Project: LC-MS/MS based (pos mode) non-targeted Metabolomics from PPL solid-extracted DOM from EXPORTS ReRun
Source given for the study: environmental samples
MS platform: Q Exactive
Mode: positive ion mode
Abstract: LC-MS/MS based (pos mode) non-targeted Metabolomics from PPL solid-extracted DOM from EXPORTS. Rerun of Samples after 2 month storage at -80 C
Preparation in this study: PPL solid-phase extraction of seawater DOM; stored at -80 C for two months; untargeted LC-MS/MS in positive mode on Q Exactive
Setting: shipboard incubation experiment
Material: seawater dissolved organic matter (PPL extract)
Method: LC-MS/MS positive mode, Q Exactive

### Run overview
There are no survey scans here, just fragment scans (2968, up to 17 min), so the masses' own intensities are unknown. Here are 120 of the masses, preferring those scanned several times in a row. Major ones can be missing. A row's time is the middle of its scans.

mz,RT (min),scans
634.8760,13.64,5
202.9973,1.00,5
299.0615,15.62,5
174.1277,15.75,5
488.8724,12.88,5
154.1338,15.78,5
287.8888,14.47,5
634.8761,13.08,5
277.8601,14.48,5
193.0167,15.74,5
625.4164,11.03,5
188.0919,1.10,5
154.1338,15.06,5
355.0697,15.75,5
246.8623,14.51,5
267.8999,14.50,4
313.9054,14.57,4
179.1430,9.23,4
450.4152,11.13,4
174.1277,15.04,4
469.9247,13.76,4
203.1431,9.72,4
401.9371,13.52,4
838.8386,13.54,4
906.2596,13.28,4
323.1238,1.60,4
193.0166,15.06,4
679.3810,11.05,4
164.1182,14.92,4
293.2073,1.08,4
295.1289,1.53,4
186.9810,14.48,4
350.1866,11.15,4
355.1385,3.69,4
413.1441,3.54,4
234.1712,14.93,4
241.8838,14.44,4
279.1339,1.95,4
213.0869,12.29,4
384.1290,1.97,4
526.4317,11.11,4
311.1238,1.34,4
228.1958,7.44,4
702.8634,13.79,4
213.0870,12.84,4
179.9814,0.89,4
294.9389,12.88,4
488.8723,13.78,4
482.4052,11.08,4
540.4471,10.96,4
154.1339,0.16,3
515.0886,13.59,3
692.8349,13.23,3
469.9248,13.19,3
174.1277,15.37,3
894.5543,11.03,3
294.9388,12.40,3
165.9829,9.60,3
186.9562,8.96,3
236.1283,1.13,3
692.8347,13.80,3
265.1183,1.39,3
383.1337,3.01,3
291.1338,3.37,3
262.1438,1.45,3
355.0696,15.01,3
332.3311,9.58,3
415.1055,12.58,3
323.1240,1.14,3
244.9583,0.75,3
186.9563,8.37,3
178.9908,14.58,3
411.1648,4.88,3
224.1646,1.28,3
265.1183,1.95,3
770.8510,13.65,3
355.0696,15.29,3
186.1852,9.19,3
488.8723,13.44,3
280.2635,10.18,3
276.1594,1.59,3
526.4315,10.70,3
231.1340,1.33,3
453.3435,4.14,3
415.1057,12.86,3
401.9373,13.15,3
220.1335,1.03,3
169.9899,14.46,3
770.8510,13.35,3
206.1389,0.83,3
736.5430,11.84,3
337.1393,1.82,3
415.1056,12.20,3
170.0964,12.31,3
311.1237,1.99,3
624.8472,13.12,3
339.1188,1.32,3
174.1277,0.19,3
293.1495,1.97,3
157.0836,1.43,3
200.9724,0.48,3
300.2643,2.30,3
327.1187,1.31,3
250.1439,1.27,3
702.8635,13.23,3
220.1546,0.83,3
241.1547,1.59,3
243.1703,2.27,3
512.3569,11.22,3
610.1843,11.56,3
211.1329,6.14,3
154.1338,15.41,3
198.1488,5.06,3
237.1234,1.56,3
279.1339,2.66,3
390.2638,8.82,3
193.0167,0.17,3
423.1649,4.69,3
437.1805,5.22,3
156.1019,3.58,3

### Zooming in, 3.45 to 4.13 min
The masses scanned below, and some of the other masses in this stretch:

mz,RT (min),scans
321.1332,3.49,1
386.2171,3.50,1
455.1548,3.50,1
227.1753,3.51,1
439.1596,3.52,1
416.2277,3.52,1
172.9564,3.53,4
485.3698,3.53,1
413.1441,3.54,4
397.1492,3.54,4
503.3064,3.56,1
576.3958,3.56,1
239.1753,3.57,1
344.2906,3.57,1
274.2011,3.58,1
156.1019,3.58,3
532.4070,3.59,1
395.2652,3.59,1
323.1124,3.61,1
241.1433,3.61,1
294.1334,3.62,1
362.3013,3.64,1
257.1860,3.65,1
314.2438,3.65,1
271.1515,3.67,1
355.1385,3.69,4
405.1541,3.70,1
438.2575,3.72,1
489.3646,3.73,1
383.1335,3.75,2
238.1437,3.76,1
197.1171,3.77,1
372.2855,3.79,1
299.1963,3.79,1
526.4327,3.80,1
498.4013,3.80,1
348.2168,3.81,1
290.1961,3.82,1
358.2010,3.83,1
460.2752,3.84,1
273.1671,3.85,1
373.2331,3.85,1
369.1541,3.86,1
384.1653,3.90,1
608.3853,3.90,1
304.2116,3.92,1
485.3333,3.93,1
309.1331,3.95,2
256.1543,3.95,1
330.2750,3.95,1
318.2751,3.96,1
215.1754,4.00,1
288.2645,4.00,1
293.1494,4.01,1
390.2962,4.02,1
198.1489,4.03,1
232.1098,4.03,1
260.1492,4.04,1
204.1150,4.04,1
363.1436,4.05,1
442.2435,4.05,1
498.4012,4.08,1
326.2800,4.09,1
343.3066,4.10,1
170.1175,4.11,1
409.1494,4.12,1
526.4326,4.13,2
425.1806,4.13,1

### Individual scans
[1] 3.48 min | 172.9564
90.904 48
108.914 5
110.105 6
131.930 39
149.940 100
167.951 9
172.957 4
Likely inorganic or metal-containing ion. Confidence 0.80.

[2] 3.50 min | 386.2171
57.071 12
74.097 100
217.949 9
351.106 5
Tentative composition C19H32NO7+. This scan alone may not settle the call. Confidence 0.72.
Peaks:
57.071: C4H9+

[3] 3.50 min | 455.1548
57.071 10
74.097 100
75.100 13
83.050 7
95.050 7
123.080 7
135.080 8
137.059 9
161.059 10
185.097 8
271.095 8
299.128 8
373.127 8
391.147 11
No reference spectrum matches. No confident formula. Low-mass fragments fit 123.080 C8H11O+, 95.050 C6H7O+, 74.097 C4H12N+.

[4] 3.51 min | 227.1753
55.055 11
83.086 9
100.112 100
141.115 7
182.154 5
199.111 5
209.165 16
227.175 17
C12H23N2O2+; most likely C12H22N2O2 as [M+H]+. No structure assigned. Confidence 0.74.
Peaks:
227.175: C12H23N2O2+ (precursor)
209.165: C12H21N2O+ loss of H2O
182.154: C11H20NO+ loss of CH3NO
100.112: C6H14N+ loss of C6H9NO2
83.086: C6H11+ loss of C6H12N2O2
55.055: C4H7+ loss of C8H16N2O2

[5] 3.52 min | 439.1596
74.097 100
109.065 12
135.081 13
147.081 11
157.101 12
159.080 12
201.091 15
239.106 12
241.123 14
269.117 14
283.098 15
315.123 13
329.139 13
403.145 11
Tentative composition C21H27O10+. This scan alone may not settle the call.

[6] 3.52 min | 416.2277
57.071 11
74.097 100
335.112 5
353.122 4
Tentative composition C20H34NO8+. Another ion of the same compound would help confirm this. Confidence 0.75.
Peaks:
74.097: C4H12N+
57.071: C4H9+

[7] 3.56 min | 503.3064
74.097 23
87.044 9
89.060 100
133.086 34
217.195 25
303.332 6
Likely undecaethylene glycol, OCCOCCOCCOCCOCCOCCOCCOCCOCCOCCOCCO (C22H46O12, [M+H]+). Confidence 0.83. Class: Organooxygen compounds.
Peaks:
217.195: C16H25+
133.086: C6H13O3+ from *CCOCCOCCO
89.060: C4H9O2+ from *CCOCCO
87.044: C4H7O2+
Candidates for C22H46O12 [M+H]+, with the chance of each:
undecaethylene glycol, OCCOCCOCCOCCOCCOCCOCCOCCOCCOCCOCCO 0.83
none of these 0.17

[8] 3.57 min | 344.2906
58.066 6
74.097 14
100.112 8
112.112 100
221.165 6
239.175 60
Tentative composition C18H38N3O3+. Another ion of the same compound would help confirm this. Confidence 0.80.
Peaks:
112.112: C7H14N+
100.112: C6H14N+
74.097: C4H12N+
58.066: C3H8N+

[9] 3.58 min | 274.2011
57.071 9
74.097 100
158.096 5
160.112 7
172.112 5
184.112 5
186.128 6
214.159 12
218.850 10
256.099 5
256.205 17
Ion formula C14H28NO4+; adduct and structure open. This scan alone may not settle the call. Confidence 0.98.
Peaks:
186.128: C13H16N+
172.112: C12H14N+
160.112: C11H14N+
158.096: C11H12N+
74.097: C4H12N+
57.071: C4H9+

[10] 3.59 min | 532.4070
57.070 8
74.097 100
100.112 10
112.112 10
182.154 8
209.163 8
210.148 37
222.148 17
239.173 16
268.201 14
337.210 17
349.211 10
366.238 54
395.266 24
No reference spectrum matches. No confident formula. Low-mass fragments fit 112.112 C7H14N+, 100.112 C6H14N+, 74.097 C4H12N+, 57.070 C4H9+.

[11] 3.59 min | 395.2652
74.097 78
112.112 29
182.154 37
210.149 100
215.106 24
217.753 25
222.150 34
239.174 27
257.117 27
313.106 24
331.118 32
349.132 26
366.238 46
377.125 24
Tentative composition C20H35N4O4+. This scan alone may not settle the call. Confidence 0.79.
Peaks:
222.150: C13H20NO2+ loss of C7H15N3O2
215.106: C12H13N3O+•
210.149: C12H20NO2+ loss of C8H15N3O2
182.154: C11H20NO+
112.112: C7H14N+
74.097: C4H12N+

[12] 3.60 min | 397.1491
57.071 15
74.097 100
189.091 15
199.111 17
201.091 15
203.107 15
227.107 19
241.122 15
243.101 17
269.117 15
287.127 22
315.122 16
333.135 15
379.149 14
C19H25O9+; most likely C19H24O9 as [M+H]+. No structure assigned. Confidence 0.89.
Peaks:
333.135: C18H21O6+ loss of CH2O2 + H2O
269.117: C17H17O3+
227.107: C15H15O2+ loss of C4H10O7
203.107: C13H15O2+ loss of C6H10O7
201.091: C13H13O2+ loss of C6H12O7
199.111: C14H15O+ loss of C5H10O8
189.091: C12H13O2+
57.071: C4H9+

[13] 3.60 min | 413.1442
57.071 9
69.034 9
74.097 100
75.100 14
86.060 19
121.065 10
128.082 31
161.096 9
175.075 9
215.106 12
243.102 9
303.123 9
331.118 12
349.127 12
C19H25O10+; most likely C19H24O10 as [M+H]+. No structure assigned. Some main peaks are unassigned, so the spectrum may be mixed.

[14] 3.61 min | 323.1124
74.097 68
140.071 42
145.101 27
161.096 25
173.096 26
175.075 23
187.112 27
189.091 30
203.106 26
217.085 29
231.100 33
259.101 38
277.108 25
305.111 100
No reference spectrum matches. No confident formula. Neutral losses: CH2O2 to 277.108. Low-mass fragments fit 161.096 C11H13O+, 145.101 C11H13+, 140.071 C7H10NO2+, 74.097 C4H12N+.

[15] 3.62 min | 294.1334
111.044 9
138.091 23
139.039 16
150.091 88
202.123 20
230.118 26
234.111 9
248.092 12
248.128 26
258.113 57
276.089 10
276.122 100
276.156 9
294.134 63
C15H20NO5+; most likely C15H19NO5 as [M+H]+. No structure assigned. Confidence 0.79.
Peaks:
294.134: C15H20NO5+ (precursor)
258.113: C15H16NO3+ loss of 2 H2O
248.128: C14H18NO3+ loss of CH2O2
248.092: C13H14NO4+ loss of C2H6O
230.118: C14H16NO2+ loss of CH2O2 + H2O
202.123: C13H16NO+ loss of C2H4O4
150.091: C9H12NO+ loss of C6H8O4
139.039: C7H7O3+ loss of C8H13NO2
138.091: C8H12NO+ loss of C7H8O4
111.044: C6H7O2+ loss of C9H13NO3

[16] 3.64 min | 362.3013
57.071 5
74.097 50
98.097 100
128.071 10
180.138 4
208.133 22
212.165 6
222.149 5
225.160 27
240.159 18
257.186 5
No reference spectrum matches. Formula candidates: C18H40N3O4+ 0.30. Low-mass fragments fit 128.071 C6H10NO2+, 98.097 C6H12N+, 74.097 C4H12N+.

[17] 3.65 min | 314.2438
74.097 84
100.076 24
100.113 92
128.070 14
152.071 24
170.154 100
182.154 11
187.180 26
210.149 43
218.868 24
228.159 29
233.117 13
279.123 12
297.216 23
C16H32N3O3+; most likely C16H31N3O3 as [M+H]+. No structure assigned. Confidence 0.84.
Peaks:
210.149: C12H20NO2+ loss of C4H12N2O
182.154: C11H20NO+ loss of C5H12N2O2
170.154: C10H20NO+ loss of C6H12N2O2
152.071: C8H10NO2+
128.070: C6H10NO2+ loss of C10H22N2O
100.113: C6H14N+
100.076: C5H10NO+
74.097: C4H12N+

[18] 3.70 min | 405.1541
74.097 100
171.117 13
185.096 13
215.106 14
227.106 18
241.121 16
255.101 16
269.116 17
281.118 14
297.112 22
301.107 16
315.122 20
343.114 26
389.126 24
Reads as calcium adduct ion (CaC15H29N2O8+). Confidence 0.58.

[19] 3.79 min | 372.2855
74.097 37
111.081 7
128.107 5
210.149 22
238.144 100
Tentative composition C19H38N3O4+. This scan alone may not settle the call. Some main peaks are unassigned, so the spectrum may be mixed.

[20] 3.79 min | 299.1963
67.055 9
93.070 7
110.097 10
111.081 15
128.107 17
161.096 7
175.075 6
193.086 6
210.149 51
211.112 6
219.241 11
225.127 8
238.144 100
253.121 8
C15H27N2O4+; most likely C15H26N2O4 as [M+H]+. No structure assigned. This scan alone may not settle the call. Confidence 0.79.
Peaks:
238.144: C13H20NO3+ loss of C2H7NO
210.149: C12H20NO2+ loss of C3H7NO2
161.096: C11H13O+
128.107: C7H14NO+ loss of C8H13NO3
111.081: C7H11O+ loss of C8H16N2O3
110.097: C7H12N+ loss of C8H15NO4
93.070: C7H9+
67.055: C5H7+

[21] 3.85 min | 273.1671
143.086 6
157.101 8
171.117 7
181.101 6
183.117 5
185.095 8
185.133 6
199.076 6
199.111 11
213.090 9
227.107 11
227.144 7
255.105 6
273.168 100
Tentative composition C12H26NaO5+. Another ion of the same compound would help confirm this.

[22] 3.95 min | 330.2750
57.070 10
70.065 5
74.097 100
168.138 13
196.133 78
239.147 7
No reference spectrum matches. Formula candidates: C17H36N3O3+ 0.30. Low-mass fragments fit 168.138 C10H18NO+, 74.097 C4H12N+, 57.070 C4H9+.

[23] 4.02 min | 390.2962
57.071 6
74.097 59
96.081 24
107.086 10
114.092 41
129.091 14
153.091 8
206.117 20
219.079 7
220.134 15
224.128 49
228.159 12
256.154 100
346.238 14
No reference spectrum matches. No confident formula. Low-mass fragments fit 129.091 C7H13O2+, 114.092 C6H12NO+, 107.086 C8H11+, 96.081 C6H10N+, 74.097 C4H12N+, 57.071 C4H9+.

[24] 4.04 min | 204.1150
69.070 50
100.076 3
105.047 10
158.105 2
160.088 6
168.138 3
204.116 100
Tentative composition C10H19ClNO+. May be an in-source fragment. Confidence 0.81.
Peaks:
204.116: C10H19ClNO+ (precursor)
168.138: C10H18NO+ loss of HCl
105.047: C5H10Cl+ loss of C5H9NO
100.076: C5H10NO+ loss of C5H9Cl
69.070: C5H9+ loss of C5H10ClNO

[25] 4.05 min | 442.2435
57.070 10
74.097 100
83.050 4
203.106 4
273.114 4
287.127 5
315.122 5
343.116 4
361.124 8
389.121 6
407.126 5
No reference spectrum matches. No confident formula. Low-mass fragments fit 74.097 C4H12N+, 57.070 C4H9+.

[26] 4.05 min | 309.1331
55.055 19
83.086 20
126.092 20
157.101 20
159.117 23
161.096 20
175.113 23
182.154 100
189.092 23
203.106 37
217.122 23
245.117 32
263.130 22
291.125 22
C16H21O6+; most likely C16H20O6 as [M+H]+. No structure assigned. Confidence 0.90.
Peaks:
245.117: C15H17O3+ loss of CH2O2 + H2O
217.122: C14H17O2+ loss of C2H4O4
203.106: C13H15O2+ loss of C3H6O4
189.092: C12H13O2+ loss of C4H8O4
175.113: C12H15O+ loss of C4H6O5
161.096: C11H13O+ loss of C5H8O5
159.117: C12H15+ loss of C4H6O6
157.101: C12H13+ loss of C4H8O6
83.086: C6H11+
55.055: C4H7+

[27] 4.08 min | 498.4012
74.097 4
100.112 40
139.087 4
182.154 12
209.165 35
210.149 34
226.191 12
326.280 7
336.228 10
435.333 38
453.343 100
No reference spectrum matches. No confident formula. Neutral losses: C2H7N to 453.343. Low-mass fragments fit 100.112 C6H14N+.

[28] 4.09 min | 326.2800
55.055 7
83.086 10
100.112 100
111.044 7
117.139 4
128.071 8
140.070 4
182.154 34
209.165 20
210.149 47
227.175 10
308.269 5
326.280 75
C18H36N3O2+; most likely C18H35N3O2 as [M+H]+. No structure assigned. Confidence 0.82.
Peaks:
326.280: C18H36N3O2+ (precursor)
210.149: C12H20NO2+ loss of C6H16N2
209.165: C12H21N2O+ loss of C6H15NO
182.154: C11H20NO+ loss of C7H16N2O
140.070: C7H10NO2+ loss of C11H26N2
128.071: C6H10NO2+ loss of C12H26N2
117.139: C6H17N2+
111.044: C6H7O2+
100.112: C6H14N+
83.086: C6H11+
55.055: C4H7+
Candidates for C18H35N3O2 [M+H]+, with the chance of each:
C=CCCCCNC(=O)CCCCC(=O)NCCCCCCN (in silico) 0.13
none of these 0.87

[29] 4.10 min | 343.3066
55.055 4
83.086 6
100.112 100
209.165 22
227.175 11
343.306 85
[M+H]+ of C18H38N4O2; best candidate, uncertain: N,N'-bis(6-aminohexyl)hexanediamide, NCCCCCCNC(=O)CCCCC(=O)NCCCCCCN. This scan alone may not settle the call. Confidence 0.53.
Peaks:
343.306: C18H39N4O2+ (precursor)
227.175: C12H23N2O2+ loss of C6H16N2
100.112: C6H14N+
83.086: C6H11+
55.055: C4H7+
Candidates for C18H38N4O2 [M+H]+, with the chance of each:
N,N'-bis(6-aminohexyl)hexanediamide, NCCCCCCNC(=O)CCCCC(=O)NCCCCCCN 0.53
none of these 0.47

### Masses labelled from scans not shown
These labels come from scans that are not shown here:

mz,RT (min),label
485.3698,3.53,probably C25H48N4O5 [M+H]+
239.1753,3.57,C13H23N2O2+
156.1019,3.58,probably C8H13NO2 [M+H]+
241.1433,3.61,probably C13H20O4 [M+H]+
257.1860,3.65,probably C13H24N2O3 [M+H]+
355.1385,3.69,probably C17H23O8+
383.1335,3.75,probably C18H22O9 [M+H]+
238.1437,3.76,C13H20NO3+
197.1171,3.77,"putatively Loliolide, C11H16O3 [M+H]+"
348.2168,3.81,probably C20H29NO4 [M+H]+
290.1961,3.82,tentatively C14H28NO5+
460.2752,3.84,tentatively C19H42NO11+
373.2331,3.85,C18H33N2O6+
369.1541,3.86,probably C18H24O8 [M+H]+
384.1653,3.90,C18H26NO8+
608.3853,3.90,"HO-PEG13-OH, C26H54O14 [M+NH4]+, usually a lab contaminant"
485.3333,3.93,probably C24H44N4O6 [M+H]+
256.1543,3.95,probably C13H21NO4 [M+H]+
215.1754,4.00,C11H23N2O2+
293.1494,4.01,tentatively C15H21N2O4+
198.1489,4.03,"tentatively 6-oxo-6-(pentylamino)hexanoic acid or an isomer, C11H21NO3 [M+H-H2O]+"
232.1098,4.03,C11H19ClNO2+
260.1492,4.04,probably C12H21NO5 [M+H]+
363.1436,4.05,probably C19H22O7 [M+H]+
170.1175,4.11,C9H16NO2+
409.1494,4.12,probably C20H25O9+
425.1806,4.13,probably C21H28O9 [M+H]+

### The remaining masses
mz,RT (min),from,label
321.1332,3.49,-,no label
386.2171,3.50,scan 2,tentatively C19H32NO7+
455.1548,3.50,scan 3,no label
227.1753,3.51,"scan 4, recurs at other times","probably C12H22N2O2 [M+H]+ (perhaps background, or a peak's tail)"
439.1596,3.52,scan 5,tentatively C21H27O10+
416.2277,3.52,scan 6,tentatively C20H34NO8+
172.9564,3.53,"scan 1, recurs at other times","probably an inorganic or metal-containing ion (perhaps background, or a peak's tail)"
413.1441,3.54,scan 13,probably C19H24O10 [M+H]+ (the spectrum may be mixed)
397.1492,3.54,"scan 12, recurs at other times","probably C19H24O9 [M+H]+ (perhaps background, or a peak's tail)"
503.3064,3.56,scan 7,"likely undecaethylene glycol, C22H46O12 [M+H]+, usually a lab contaminant"
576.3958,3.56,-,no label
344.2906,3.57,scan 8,tentatively C18H38N3O3+
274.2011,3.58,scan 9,probably C14H28NO4+
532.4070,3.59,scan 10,no label
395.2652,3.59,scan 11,tentatively C20H35N4O4+
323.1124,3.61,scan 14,no label
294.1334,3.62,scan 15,probably C15H19NO5 [M+H]+
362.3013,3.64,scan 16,no label
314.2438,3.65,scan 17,probably C16H31N3O3 [M+H]+
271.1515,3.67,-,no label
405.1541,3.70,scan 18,probably a calcium adduct ion
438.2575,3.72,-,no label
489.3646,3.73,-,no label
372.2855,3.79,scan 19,tentatively C19H38N3O4+ (the spectrum may be mixed)
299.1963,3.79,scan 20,probably C15H26N2O4 [M+H]+
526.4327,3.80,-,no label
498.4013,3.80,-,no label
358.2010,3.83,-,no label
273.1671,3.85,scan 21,tentatively C12H26NaO5+
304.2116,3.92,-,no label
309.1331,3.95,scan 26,probably C16H20O6 [M+H]+
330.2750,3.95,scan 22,no label
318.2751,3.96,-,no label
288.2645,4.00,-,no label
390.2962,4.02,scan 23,no label
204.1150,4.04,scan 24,tentatively C10H19ClNO+
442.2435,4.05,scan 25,no label
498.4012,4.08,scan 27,no label
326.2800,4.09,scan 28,probably C18H35N3O2 [M+H]+
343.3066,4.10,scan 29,"tentatively N,N'-bis(6-aminohexyl)hexanediamide, C18H38N4O2 [M+H]+, usually a lab contaminant"
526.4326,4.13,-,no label